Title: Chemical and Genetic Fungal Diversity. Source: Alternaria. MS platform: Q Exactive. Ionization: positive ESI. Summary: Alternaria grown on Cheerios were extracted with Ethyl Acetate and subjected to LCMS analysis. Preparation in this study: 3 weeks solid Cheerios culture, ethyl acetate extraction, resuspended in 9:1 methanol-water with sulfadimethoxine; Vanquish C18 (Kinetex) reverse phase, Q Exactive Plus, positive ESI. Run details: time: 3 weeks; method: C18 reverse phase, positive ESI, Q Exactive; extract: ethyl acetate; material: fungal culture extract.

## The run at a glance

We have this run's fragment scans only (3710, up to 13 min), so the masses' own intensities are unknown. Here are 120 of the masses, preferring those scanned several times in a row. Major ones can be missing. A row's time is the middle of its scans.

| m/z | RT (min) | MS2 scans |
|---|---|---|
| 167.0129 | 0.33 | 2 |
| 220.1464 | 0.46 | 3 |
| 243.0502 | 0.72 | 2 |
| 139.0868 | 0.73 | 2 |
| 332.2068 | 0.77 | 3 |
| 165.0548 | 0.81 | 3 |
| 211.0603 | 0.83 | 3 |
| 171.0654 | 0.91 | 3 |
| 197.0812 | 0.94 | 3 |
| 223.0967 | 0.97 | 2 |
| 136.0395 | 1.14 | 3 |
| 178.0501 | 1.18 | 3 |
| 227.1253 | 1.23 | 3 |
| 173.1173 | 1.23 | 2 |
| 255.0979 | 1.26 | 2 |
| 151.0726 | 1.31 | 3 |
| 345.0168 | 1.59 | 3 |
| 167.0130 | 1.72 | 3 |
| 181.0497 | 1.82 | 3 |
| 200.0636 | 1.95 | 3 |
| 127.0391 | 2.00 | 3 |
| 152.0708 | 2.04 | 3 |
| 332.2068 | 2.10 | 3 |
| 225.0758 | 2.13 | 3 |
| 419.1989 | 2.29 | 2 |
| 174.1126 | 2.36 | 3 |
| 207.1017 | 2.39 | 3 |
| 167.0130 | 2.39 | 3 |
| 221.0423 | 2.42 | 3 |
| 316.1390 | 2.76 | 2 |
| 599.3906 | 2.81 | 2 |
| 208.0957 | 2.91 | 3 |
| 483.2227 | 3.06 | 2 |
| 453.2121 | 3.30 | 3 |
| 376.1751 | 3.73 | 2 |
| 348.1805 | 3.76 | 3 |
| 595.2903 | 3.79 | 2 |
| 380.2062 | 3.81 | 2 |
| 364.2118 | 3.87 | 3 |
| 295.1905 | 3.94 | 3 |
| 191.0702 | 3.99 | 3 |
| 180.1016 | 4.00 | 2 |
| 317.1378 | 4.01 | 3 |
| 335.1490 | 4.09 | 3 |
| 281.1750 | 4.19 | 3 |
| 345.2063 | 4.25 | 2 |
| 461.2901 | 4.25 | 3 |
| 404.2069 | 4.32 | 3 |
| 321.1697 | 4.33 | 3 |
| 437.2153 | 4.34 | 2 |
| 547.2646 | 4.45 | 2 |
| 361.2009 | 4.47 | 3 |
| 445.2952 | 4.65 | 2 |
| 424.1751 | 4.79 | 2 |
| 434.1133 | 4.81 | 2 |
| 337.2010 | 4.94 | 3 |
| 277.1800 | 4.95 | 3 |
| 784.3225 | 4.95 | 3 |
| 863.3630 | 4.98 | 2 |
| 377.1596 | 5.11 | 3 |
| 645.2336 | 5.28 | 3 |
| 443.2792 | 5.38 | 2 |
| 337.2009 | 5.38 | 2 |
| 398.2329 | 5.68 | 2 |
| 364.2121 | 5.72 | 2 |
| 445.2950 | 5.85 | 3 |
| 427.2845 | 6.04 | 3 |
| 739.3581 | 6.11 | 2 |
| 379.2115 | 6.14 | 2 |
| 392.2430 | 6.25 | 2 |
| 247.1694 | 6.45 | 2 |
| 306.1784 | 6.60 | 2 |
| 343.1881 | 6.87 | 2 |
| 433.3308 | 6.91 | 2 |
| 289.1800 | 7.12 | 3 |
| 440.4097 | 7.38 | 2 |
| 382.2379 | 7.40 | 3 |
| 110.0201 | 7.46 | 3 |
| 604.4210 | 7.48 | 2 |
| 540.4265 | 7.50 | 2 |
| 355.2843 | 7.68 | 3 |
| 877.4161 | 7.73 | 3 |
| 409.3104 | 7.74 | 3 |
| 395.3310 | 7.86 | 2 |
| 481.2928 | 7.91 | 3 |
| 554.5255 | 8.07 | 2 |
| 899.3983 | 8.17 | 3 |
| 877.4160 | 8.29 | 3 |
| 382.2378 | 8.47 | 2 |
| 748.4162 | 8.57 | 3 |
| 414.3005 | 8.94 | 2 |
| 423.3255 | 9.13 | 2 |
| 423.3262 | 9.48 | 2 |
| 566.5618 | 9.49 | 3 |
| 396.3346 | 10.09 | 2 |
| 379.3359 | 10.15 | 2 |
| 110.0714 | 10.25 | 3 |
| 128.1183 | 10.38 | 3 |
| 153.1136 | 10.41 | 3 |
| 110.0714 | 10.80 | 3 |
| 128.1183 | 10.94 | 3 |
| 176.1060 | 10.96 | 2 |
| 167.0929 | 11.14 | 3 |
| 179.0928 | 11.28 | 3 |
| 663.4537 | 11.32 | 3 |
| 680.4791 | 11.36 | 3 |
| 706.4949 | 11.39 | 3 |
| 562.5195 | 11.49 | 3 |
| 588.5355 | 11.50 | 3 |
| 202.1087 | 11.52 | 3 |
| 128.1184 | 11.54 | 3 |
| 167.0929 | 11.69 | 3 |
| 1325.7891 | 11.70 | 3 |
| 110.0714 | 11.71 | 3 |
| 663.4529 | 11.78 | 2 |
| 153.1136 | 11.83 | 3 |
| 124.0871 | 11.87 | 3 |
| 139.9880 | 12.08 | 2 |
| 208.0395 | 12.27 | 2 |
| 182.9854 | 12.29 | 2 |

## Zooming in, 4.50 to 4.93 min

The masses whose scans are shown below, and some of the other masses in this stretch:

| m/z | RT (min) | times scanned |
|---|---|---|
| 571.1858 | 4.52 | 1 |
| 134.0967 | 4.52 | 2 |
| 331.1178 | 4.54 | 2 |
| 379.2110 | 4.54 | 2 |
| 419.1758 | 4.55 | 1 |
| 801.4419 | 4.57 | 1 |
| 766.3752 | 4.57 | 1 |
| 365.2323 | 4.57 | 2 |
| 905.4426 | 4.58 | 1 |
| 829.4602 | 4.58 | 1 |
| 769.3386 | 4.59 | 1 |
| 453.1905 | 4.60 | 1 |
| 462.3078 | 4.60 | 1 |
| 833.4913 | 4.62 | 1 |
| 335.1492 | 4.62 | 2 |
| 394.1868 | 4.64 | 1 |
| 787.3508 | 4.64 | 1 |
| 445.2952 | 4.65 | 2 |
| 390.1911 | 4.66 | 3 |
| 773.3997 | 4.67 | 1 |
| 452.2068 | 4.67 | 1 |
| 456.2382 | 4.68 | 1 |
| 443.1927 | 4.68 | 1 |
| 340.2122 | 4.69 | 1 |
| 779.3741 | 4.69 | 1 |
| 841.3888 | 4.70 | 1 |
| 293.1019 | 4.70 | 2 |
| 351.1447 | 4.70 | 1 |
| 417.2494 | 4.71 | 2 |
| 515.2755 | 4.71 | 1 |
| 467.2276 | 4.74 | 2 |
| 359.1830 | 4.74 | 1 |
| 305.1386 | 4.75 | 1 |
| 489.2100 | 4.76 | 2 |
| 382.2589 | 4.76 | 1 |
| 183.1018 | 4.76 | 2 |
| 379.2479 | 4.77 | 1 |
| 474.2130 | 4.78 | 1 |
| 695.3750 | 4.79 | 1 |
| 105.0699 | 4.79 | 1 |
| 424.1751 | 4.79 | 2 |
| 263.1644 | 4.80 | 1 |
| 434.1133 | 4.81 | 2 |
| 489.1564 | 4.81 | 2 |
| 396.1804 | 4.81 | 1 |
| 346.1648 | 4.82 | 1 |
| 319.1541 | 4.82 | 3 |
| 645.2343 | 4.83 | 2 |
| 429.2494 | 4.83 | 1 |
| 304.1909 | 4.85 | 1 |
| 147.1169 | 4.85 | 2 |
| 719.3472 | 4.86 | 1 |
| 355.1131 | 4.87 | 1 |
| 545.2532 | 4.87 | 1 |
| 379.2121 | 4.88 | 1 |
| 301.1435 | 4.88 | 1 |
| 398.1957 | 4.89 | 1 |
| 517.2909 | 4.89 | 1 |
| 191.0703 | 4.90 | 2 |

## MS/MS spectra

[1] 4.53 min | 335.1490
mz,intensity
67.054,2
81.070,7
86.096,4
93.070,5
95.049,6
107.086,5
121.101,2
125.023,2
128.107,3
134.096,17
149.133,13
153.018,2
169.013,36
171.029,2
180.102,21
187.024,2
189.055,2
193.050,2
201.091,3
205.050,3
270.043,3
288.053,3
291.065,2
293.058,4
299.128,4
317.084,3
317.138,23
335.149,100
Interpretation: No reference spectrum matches. No confident formula. Neutral losses: H2O to 317.138, 2 H2O to 299.128. Fragments with one fitting formula: 171.029 C7H7O5+, 149.133 C11H17+, 134.096 C9H12N+, 128.107 C7H14NO+, 125.023 C6H5O3+, 121.101 C9H13+, 107.086 C8H11+, 95.049 C6H7O+, 93.070 C7H9+, 86.096 C5H12N+, 81.070 C6H9+, 67.054 C5H7+.

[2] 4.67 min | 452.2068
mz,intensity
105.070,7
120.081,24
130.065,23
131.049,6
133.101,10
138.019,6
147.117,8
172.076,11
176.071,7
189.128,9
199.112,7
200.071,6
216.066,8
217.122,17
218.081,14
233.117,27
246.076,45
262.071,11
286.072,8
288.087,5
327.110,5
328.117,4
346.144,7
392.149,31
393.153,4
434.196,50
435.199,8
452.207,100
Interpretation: The ion is C26H30NO6+.
Fragment ions: 452.207: C26H30NO6+ (precursor); 434.196: C26H28NO5+; 392.149: C23H22NO5+; 346.144: C22H20NO3+; 328.117: C18H18NO5+; 327.110: C18H17NO5+•; 288.087: C15H14NO5+; 286.072: C15H12NO5+; 262.071: C13H12NO5+; 246.076: C13H12NO4+; 233.117: C14H17O3+; 218.081: C12H12NO3+; 217.122: C14H17O2+; 216.066: C12H10NO3+; 200.071: C12H10NO2+; 199.112: C14H15O+; 189.128: C13H17O+; 176.071: C10H10NO2+; 172.076: C11H10NO+; 147.117: C11H15+; 138.019: C6H4NO3+; 133.101: C10H13+; 131.049: C9H7O+; 130.065: C9H8N+; 120.081: C8H10N+; 105.070: C8H9+

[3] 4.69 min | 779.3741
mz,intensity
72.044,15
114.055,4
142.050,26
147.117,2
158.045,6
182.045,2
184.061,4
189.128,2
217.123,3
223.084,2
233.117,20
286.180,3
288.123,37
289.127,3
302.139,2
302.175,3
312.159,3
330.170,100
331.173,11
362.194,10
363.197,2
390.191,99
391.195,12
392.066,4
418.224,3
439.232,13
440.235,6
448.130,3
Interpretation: Possibly a dimer of the ion at 390.191. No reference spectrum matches. No confident formula. Fragments with one fitting formula: 158.045 C6H8NO4+, 142.050 C6H8NO3+, 72.044 C3H6NO+.

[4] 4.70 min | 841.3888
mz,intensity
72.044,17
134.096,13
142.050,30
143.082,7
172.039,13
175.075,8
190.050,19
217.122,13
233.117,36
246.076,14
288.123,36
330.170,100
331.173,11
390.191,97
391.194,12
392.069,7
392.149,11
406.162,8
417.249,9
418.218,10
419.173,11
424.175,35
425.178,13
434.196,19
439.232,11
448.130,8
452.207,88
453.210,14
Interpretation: Tentative composition C43H53N8O10+.
Fragment ions: 452.207: C26H30NO6+; 434.196: C26H28NO5+; 392.149: C23H22NO5+; 390.191: C21H28NO6+; 330.170: C19H24NO4+; 288.123: C16H18NO4+; 246.076: C13H12NO4+; 233.117: C14H17O3+; 217.122: C14H17O2+; 190.050: C10H8NO3+; 175.075: C11H11O2+; 172.039: C10H6NO2+; 143.082: C6H11N2O2+; 142.050: C6H8NO3+; 134.096: C9H12N+; 72.044: C3H6NO+
Chance of each structure for C43H49N7O10 [M+NH4]+: Virginiamycin S1, CCC1NC(=O)C(NC(=O)c2ncccc2O)C(C)OC(=O)C(c2ccccc2)NC(=O)C2CC(=O)CCN2C(=O)C(Cc2ccccc2)N(C)C(=O)C2CCCN2C1=O (49%); other (51%)

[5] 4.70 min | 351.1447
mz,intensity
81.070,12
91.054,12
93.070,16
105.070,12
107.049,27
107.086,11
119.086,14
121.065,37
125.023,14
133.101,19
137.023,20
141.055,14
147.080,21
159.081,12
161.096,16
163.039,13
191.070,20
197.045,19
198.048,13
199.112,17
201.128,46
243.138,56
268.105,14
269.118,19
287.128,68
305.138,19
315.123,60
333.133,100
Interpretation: Likely formula C18H22O7 ([M+H]+, ion C18H23O7+).
Fragment ions: 333.133: C18H21O6+; 315.123: C18H19O5+; 305.138: C17H21O5+; 287.128: C17H19O4+; 269.118: C17H17O3+; 243.138: C16H19O2+; 201.128: C14H17O+; 199.112: C14H15O+; 197.045: C9H9O5+; 191.070: C11H11O3+; 163.039: C9H7O3+; 161.096: C11H13O+; 159.081: C11H11O+; 147.080: C10H11O+; 141.055: C7H9O3+; 137.023: C7H5O3+; 133.101: C10H13+; 125.023: C6H5O3+; 121.065: C8H9O+; 119.086: C9H11+; 107.086: C8H11+; 107.049: C7H7O+; 105.070: C8H9+; 93.070: C7H9+; 91.054: C7H7+; 81.070: C6H9+

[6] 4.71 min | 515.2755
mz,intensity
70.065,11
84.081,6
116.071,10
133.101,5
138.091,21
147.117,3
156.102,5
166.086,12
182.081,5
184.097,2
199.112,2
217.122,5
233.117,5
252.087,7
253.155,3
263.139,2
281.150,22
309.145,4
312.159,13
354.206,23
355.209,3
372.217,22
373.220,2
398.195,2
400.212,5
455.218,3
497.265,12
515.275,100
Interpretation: The ion is best explained as C28H39N2O7+.
Fragment ions: 515.275: C28H39N2O7+ (precursor); 497.265: C28H37N2O6+; 455.218: C25H31N2O6+; 400.212: C23H30NO5+; 398.195: C23H28NO5+; 372.217: C22H30NO4+; 354.206: C22H28NO3+; 312.159: C19H22NO3+; 309.145: C15H21N2O5+; 281.150: C14H21N2O4+; 263.139: C14H19N2O3+; 253.155: C13H21N2O3+; 252.087: C12H14NO5+; 233.117: C14H17O3+; 217.122: C14H17O2+; 199.112: C14H15O+; 184.097: C9H14NO3+; 182.081: C9H12NO3+; 166.086: C9H12NO2+; 156.102: C8H14NO2+; 147.117: C11H15+; 138.091: C8H12NO+; 133.101: C10H13+; 116.071: C5H10NO2+; 84.081: C5H10N+; 70.065: C4H8N+

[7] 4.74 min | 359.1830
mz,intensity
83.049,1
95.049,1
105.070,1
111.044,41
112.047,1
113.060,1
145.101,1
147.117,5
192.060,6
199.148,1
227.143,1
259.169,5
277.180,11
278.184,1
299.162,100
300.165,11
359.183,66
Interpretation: Likely formula C19H28O5 ([M+Na]+, ion C19H28NaO5+).
Fragment ions: 359.183: C19H28NaO5+ (precursor); 299.162: C17H24NaO3+; 277.180: C17H25O3+; 259.169: C17H23O2+; 147.117: C11H15+; 111.044: C6H7O2+
Chance of each structure for C19H28O5 [M+Na]+: C=C(C)C1CCC(C)C(=O)C1C(CCC=CC(=O)OC)OC(C)=O (18%); other (82%)

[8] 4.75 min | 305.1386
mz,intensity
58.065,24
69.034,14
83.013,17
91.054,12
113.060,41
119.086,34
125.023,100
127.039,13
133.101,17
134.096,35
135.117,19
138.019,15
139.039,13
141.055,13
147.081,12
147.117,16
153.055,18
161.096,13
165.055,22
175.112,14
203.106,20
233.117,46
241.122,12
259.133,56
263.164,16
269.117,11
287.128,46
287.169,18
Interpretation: The ion is C17H21O5+.
Fragment ions: 287.128: C17H19O4+; 269.117: C17H17O3+; 259.133: C16H19O3+; 241.122: C16H17O2+; 233.117: C14H17O3+; 203.106: C13H15O2+; 175.112: C12H15O+; 165.055: C9H9O3+; 161.096: C11H13O+; 153.055: C8H9O3+; 147.117: C11H15+; 147.081: C10H11O+; 141.055: C7H9O3+; 139.039: C7H7O3+; 135.117: C10H15+; 133.101: C10H13+; 127.039: C6H7O3+; 125.023: C6H5O3+; 119.086: C9H11+; 113.060: C6H9O2+; 91.054: C7H7+; 83.013: C4H3O2+; 69.034: C4H5O+

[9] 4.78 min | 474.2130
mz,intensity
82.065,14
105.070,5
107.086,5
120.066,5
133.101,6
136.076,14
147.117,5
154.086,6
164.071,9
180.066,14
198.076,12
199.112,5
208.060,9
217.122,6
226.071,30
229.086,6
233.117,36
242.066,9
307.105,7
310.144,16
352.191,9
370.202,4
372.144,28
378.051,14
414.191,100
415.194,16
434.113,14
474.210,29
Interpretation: The ion is C25H32NO8+.
Fragment ions: 474.210: C25H32NO8+ (precursor); 414.191: C23H28NO6+; 372.144: C20H22NO6+; 370.202: C22H28NO4+; 352.191: C22H26NO3+; 310.144: C19H20NO3+; 242.066: C10H12NO6+; 233.117: C14H17O3+; 229.086: C14H13O3+; 226.071: C10H12NO5+; 217.122: C14H17O2+; 208.060: C10H10NO4+; 199.112: C14H15O+; 198.076: C9H12NO4+; 180.066: C9H10NO3+; 164.071: C9H10NO2+; 154.086: C8H12NO2+; 147.117: C11H15+; 136.076: C8H10NO+; 133.101: C10H13+; 120.066: C4H10NO3+; 107.086: C8H11+; 105.070: C8H9+; 82.065: C5H8N+

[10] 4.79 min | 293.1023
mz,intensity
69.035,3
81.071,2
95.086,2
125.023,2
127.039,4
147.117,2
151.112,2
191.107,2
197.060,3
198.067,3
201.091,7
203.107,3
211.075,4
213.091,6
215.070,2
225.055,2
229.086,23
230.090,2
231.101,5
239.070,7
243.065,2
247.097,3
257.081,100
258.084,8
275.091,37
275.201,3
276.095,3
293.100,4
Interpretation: C15H16O6, [M+H]+: Altenuene or an isomer (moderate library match). COc1cc(O)c2c(c1)C1=CC(O)C(O)CC1(C)OC2=O.
Fragment ions: 293.100: C15H17O6+ (precursor); 275.091: C15H15O5+; 257.081: C15H13O4+; 239.070: C15H11O3+; 231.101: C14H15O3+; 229.086: C14H13O3+; 225.055: C14H9O3+; 215.070: C13H11O3+; 213.091: C14H13O2+; 211.075: C14H11O2+; 203.107: C13H15O2+; 201.091: C13H13O2+; 197.060: C13H9O2+; 191.107: C12H15O2+; 69.035: C4H5O+

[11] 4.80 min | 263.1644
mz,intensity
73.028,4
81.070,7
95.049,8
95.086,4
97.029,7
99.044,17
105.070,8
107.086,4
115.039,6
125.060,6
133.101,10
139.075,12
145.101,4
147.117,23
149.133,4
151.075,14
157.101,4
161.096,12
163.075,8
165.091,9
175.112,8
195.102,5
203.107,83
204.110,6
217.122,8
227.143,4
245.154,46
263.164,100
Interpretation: The ion is C16H23O3+.
Fragment ions: 263.164: C16H23O3+ (precursor); 245.154: C16H21O2+; 227.143: C16H19O+; 217.122: C14H17O2+; 203.107: C13H15O2+; 195.102: C11H15O3+; 175.112: C12H15O+; 165.091: C10H13O2+; 163.075: C10H11O2+; 161.096: C11H13O+; 157.101: C12H13+; 151.075: C9H11O2+; 149.133: C11H17+; 147.117: C11H15+; 145.101: C11H13+; 139.075: C8H11O2+; 133.101: C10H13+; 125.060: C7H9O2+; 115.039: C5H7O3+; 107.086: C8H11+; 105.070: C8H9+; 99.044: C5H7O2+; 97.029: C5H5O2+; 95.086: C7H11+; 95.049: C6H7O+; 81.070: C6H9+; 73.028: C3H5O2+

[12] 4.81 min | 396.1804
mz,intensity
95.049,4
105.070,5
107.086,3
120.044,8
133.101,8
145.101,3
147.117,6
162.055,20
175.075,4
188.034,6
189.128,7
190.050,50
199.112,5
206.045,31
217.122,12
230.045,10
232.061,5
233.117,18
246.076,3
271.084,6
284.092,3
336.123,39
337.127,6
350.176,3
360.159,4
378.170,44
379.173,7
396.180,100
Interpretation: Likely formula C23H25NO5 ([M+H]+, ion C23H26NO5+).
Fragment ions: 396.180: C23H26NO5+ (precursor); 378.170: C23H24NO4+; 360.159: C23H22NO3+; 350.176: C22H24NO3+; 336.123: C20H18NO4+; 284.092: C16H14NO4+; 271.084: C15H13NO4+•; 246.076: C13H12NO4+; 233.117: C14H17O3+; 232.061: C12H10NO4+; 230.045: C12H8NO4+; 217.122: C14H17O2+; 206.045: C10H8NO4+; 199.112: C14H15O+; 190.050: C10H8NO3+; 189.128: C13H17O+; 188.034: C10H6NO3+; 175.075: C11H11O2+; 162.055: C9H8NO2+; 147.117: C11H15+; 145.101: C11H13+; 133.101: C10H13+; 120.044: C7H6NO+; 107.086: C8H11+; 105.070: C8H9+; 95.049: C6H7O+

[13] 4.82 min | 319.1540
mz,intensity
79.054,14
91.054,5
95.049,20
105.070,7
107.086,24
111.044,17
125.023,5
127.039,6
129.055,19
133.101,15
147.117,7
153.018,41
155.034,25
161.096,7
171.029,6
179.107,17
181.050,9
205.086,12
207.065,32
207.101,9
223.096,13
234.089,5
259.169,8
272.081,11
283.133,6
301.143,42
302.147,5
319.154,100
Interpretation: The ion is C18H23O5+. May be an in-source fragment.
Fragment ions: 319.154: C18H23O5+ (precursor); 301.143: C18H21O4+; 283.133: C18H19O3+; 234.089: C13H14O4+•; 223.096: C12H15O4+; 207.101: C12H15O3+; 207.065: C11H11O4+; 205.086: C12H13O3+; 181.050: C9H9O4+; 179.107: C11H15O2+; 171.029: C7H7O5+; 161.096: C11H13O+; 155.034: C7H7O4+; 153.018: C7H5O4+; 147.117: C11H15+; 133.101: C10H13+; 129.055: C6H9O3+; 127.039: C6H7O3+; 125.023: C6H5O3+; 111.044: C6H7O2+; 107.086: C8H11+; 105.070: C8H9+; 95.049: C6H7O+; 91.054: C7H7+; 79.054: C6H7+

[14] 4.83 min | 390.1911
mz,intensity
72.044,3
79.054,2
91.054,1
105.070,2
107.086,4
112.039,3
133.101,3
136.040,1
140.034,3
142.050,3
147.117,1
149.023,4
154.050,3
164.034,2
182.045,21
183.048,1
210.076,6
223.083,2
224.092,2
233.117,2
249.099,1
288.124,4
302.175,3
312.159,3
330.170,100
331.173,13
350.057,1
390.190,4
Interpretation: Likely formula C21H27NO6 ([M+H]+, ion C21H28NO6+).
Fragment ions: 390.190: C21H28NO6+ (precursor); 330.170: C19H24NO4+; 210.076: C10H12NO4+; 182.045: C8H8NO4+

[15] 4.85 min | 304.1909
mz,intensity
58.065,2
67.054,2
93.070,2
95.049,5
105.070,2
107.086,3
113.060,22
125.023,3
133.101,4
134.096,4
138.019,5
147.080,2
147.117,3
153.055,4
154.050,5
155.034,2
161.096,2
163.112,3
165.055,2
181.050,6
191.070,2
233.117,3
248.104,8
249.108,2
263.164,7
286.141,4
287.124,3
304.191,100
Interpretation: Tentative composition C18H26NO3+.
Fragment ions: 304.191: C18H26NO3+ (precursor); 263.164: C16H23O3+; 233.117: C14H17O3+; 191.070: C11H11O3+; 165.055: C9H9O3+; 163.112: C11H15O+; 161.096: C11H13O+; 154.050: C7H8NO3+; 153.055: C8H9O3+; 147.117: C11H15+; 147.080: C10H11O+; 138.019: C6H4NO3+; 134.096: C9H12N+; 133.101: C10H13+; 125.023: C6H5O3+; 113.060: C6H9O2+; 107.086: C8H11+; 105.070: C8H9+; 95.049: C6H7O+; 93.070: C7H9+; 67.054: C5H7+; 58.065: C3H8N+

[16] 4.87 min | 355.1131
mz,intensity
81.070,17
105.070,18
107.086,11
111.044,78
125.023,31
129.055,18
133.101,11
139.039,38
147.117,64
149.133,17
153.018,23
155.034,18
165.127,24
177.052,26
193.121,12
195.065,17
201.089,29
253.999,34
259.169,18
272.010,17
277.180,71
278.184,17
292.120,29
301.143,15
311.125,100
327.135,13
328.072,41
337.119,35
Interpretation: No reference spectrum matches. No confident formula. Fragments with one fitting formula: 165.127 C11H17O+, 155.034 C7H7O4+, 149.133 C11H17+, 147.117 C11H15+, 139.039 C7H7O3+, 133.101 C10H13+, 129.055 C6H9O3+, 125.023 C6H5O3+, 111.044 C6H7O2+, 107.086 C8H11+, 105.070 C8H9+, 81.070 C6H9+.

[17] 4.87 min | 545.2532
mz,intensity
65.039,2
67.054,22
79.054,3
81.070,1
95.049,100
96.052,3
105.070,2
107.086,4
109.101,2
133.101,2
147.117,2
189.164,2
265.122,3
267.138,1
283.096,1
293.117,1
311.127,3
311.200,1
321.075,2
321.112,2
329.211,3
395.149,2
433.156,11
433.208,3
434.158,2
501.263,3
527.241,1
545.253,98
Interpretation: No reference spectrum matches. Ranked ion formulas (unconfirmed): C33H37O7+ 0.89. The first would be C33H36O7 as [M+H]+. Under C33H37O7+: assigned ions: 107.086 C8H11+, 95.049 C6H7O+, 67.054 C5H7+.

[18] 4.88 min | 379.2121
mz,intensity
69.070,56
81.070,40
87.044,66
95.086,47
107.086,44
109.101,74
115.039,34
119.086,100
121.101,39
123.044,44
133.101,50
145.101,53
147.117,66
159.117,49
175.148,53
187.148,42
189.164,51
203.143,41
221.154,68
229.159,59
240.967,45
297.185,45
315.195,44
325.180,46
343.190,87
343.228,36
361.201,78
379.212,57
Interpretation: The ion is C21H31O6+.
Fragment ions: 379.212: C21H31O6+ (precursor); 361.201: C21H29O5+; 343.190: C21H27O4+; 325.180: C21H25O3+; 315.195: C20H27O3+; 297.185: C20H25O2+; 229.159: C16H21O+; 221.154: C14H21O2+; 203.143: C14H19O+; 189.164: C14H21+; 187.148: C14H19+; 175.148: C13H19+; 159.117: C12H15+; 147.117: C11H15+; 145.101: C11H13+; 133.101: C10H13+; 123.044: C7H7O2+; 121.101: C9H13+; 119.086: C9H11+; 115.039: C5H7O3+; 109.101: C8H13+; 107.086: C8H11+; 95.086: C7H11+; 87.044: C4H7O2+; 81.070: C6H9+; 69.070: C5H9+

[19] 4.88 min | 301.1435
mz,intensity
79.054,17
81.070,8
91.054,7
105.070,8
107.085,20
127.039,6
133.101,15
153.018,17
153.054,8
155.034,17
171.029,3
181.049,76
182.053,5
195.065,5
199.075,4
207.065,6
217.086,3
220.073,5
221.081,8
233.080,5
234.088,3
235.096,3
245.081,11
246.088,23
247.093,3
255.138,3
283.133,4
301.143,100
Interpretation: The ion is C18H21O4+.
Fragment ions: 301.143: C18H21O4+ (precursor); 283.133: C18H19O3+; 246.088: C14H14O4+•; 245.081: C14H13O4+; 235.096: C13H15O4+; 233.080: C13H13O4+; 221.081: C12H13O4+; 217.086: C13H13O3+; 207.065: C11H11O4+; 199.075: C13H11O2+; 195.065: C10H11O4+; 181.049: C9H9O4+; 155.034: C7H7O4+; 153.054: C8H9O3+; 153.018: C7H5O4+; 133.101: C10H13+; 127.039: C6H7O3+; 107.085: C8H11+; 105.070: C8H9+; 91.054: C7H7+; 81.070: C6H9+; 79.054: C6H7+

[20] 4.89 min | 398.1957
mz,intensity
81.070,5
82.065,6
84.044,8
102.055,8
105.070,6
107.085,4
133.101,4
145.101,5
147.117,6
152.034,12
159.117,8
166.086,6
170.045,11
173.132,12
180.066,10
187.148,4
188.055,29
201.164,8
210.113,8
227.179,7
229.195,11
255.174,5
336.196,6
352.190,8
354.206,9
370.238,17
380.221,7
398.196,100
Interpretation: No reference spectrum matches. No confident formula. Neutral losses: CO2 to 354.206, CH2O2 to 352.190. Fragments with one fitting formula: 173.132 C13H17+, 170.045 C7H8NO4+, 159.117 C12H15+, 147.117 C11H15+, 145.101 C11H13+, 133.101 C10H13+, 107.085 C8H11+, 105.070 C8H9+, 102.055 C4H8NO2+, 84.044 C4H6NO+, 82.065 C5H8N+, 81.070 C6H9+. Commonly read as 84.044 (glutamate or glutamine fragment), though other structures fit.

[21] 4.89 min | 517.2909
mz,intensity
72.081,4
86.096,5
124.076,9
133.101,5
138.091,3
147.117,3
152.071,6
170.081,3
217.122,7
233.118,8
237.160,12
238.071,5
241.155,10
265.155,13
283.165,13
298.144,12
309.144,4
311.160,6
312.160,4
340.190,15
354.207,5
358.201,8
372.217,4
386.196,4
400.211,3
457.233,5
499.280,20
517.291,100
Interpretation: Likely formula C28H40N2O7 ([M+H]+, ion C28H41N2O7+).
Fragment ions: 517.291: C28H41N2O7+ (precursor); 499.280: C28H39N2O6+; 457.233: C25H33N2O6+; 400.211: C23H30NO5+; 386.196: C22H28NO5+; 372.217: C22H30NO4+; 358.201: C21H28NO4+; 354.207: C22H28NO3+; 340.190: C21H26NO3+; 312.160: C19H22NO3+; 311.160: C15H23N2O5+; 309.144: C15H21N2O5+; 298.144: C18H20NO3+; 283.165: C14H23N2O4+; 265.155: C14H21N2O3+; 241.155: C12H21N2O3+; 238.071: C11H12NO5+; 237.160: C13H21N2O2+; 233.118: C14H17O3+; 217.122: C14H17O2+; 170.081: C8H12NO3+; 152.071: C8H10NO2+; 147.117: C11H15+; 138.091: C8H12NO+; 133.101: C10H13+; 124.076: C7H10NO+; 86.096: C5H12N+; 72.081: C4H10N+

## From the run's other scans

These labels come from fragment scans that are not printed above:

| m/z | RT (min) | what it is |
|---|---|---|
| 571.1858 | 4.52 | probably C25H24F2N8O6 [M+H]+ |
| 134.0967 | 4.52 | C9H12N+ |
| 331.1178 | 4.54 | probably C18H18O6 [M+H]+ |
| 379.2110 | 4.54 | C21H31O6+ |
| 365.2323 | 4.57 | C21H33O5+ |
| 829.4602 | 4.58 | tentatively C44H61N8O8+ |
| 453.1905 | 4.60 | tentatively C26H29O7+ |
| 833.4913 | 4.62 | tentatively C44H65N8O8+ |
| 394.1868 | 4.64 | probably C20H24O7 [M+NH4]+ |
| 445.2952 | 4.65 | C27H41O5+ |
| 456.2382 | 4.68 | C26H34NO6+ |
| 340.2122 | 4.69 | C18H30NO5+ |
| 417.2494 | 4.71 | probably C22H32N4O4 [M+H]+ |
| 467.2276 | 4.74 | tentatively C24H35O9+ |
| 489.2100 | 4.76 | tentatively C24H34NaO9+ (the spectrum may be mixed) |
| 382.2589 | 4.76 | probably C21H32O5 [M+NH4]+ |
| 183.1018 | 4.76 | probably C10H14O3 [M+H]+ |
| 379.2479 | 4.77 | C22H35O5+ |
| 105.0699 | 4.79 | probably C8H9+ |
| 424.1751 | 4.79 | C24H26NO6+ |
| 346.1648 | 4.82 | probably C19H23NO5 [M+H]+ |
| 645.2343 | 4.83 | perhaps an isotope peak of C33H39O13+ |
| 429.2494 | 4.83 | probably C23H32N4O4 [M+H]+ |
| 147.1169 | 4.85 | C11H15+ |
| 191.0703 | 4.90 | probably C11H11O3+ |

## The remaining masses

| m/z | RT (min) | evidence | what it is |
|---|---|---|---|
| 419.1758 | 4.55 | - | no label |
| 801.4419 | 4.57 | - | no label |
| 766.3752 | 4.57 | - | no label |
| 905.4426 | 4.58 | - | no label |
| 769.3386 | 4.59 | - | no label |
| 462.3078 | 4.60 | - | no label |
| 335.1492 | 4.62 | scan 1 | no label |
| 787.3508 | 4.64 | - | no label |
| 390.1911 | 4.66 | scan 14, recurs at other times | probably C21H27NO6 [M+H]+ (perhaps background, or a peak's tail) |
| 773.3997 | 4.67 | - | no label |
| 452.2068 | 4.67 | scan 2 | C26H30NO6+ |
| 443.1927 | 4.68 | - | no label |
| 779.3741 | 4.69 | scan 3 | no label |
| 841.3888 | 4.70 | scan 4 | tentatively C43H53N8O10+ |
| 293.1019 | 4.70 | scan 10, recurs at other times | tentatively Altenuene or an isomer, C15H16O6 [M+H]+ (perhaps background, or a peak's tail) |
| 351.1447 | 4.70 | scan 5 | probably C18H22O7 [M+H]+ |
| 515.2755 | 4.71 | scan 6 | C28H39N2O7+ |
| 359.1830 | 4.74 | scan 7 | probably C19H28O5 [M+Na]+ |
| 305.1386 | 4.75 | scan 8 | C17H21O5+ |
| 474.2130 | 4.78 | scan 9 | C25H32NO8+ |
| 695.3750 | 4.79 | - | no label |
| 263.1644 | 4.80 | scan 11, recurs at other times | C16H23O3+ (perhaps background, or a peak's tail) |
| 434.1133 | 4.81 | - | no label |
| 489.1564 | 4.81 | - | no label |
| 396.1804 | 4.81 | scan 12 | probably C23H25NO5 [M+H]+ |
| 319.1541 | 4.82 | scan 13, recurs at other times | C18H23O5+ (perhaps background, or a peak's tail) |
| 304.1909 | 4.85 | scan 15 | tentatively C18H26NO3+ |
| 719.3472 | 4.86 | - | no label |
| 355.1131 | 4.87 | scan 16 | no label |
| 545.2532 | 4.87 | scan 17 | no label |
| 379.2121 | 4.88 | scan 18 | C21H31O6+ |
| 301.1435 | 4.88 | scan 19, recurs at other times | C18H21O4+ (perhaps background, or a peak's tail) |
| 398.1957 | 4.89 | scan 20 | no label |
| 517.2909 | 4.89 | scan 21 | probably C28H40N2O7 [M+H]+ |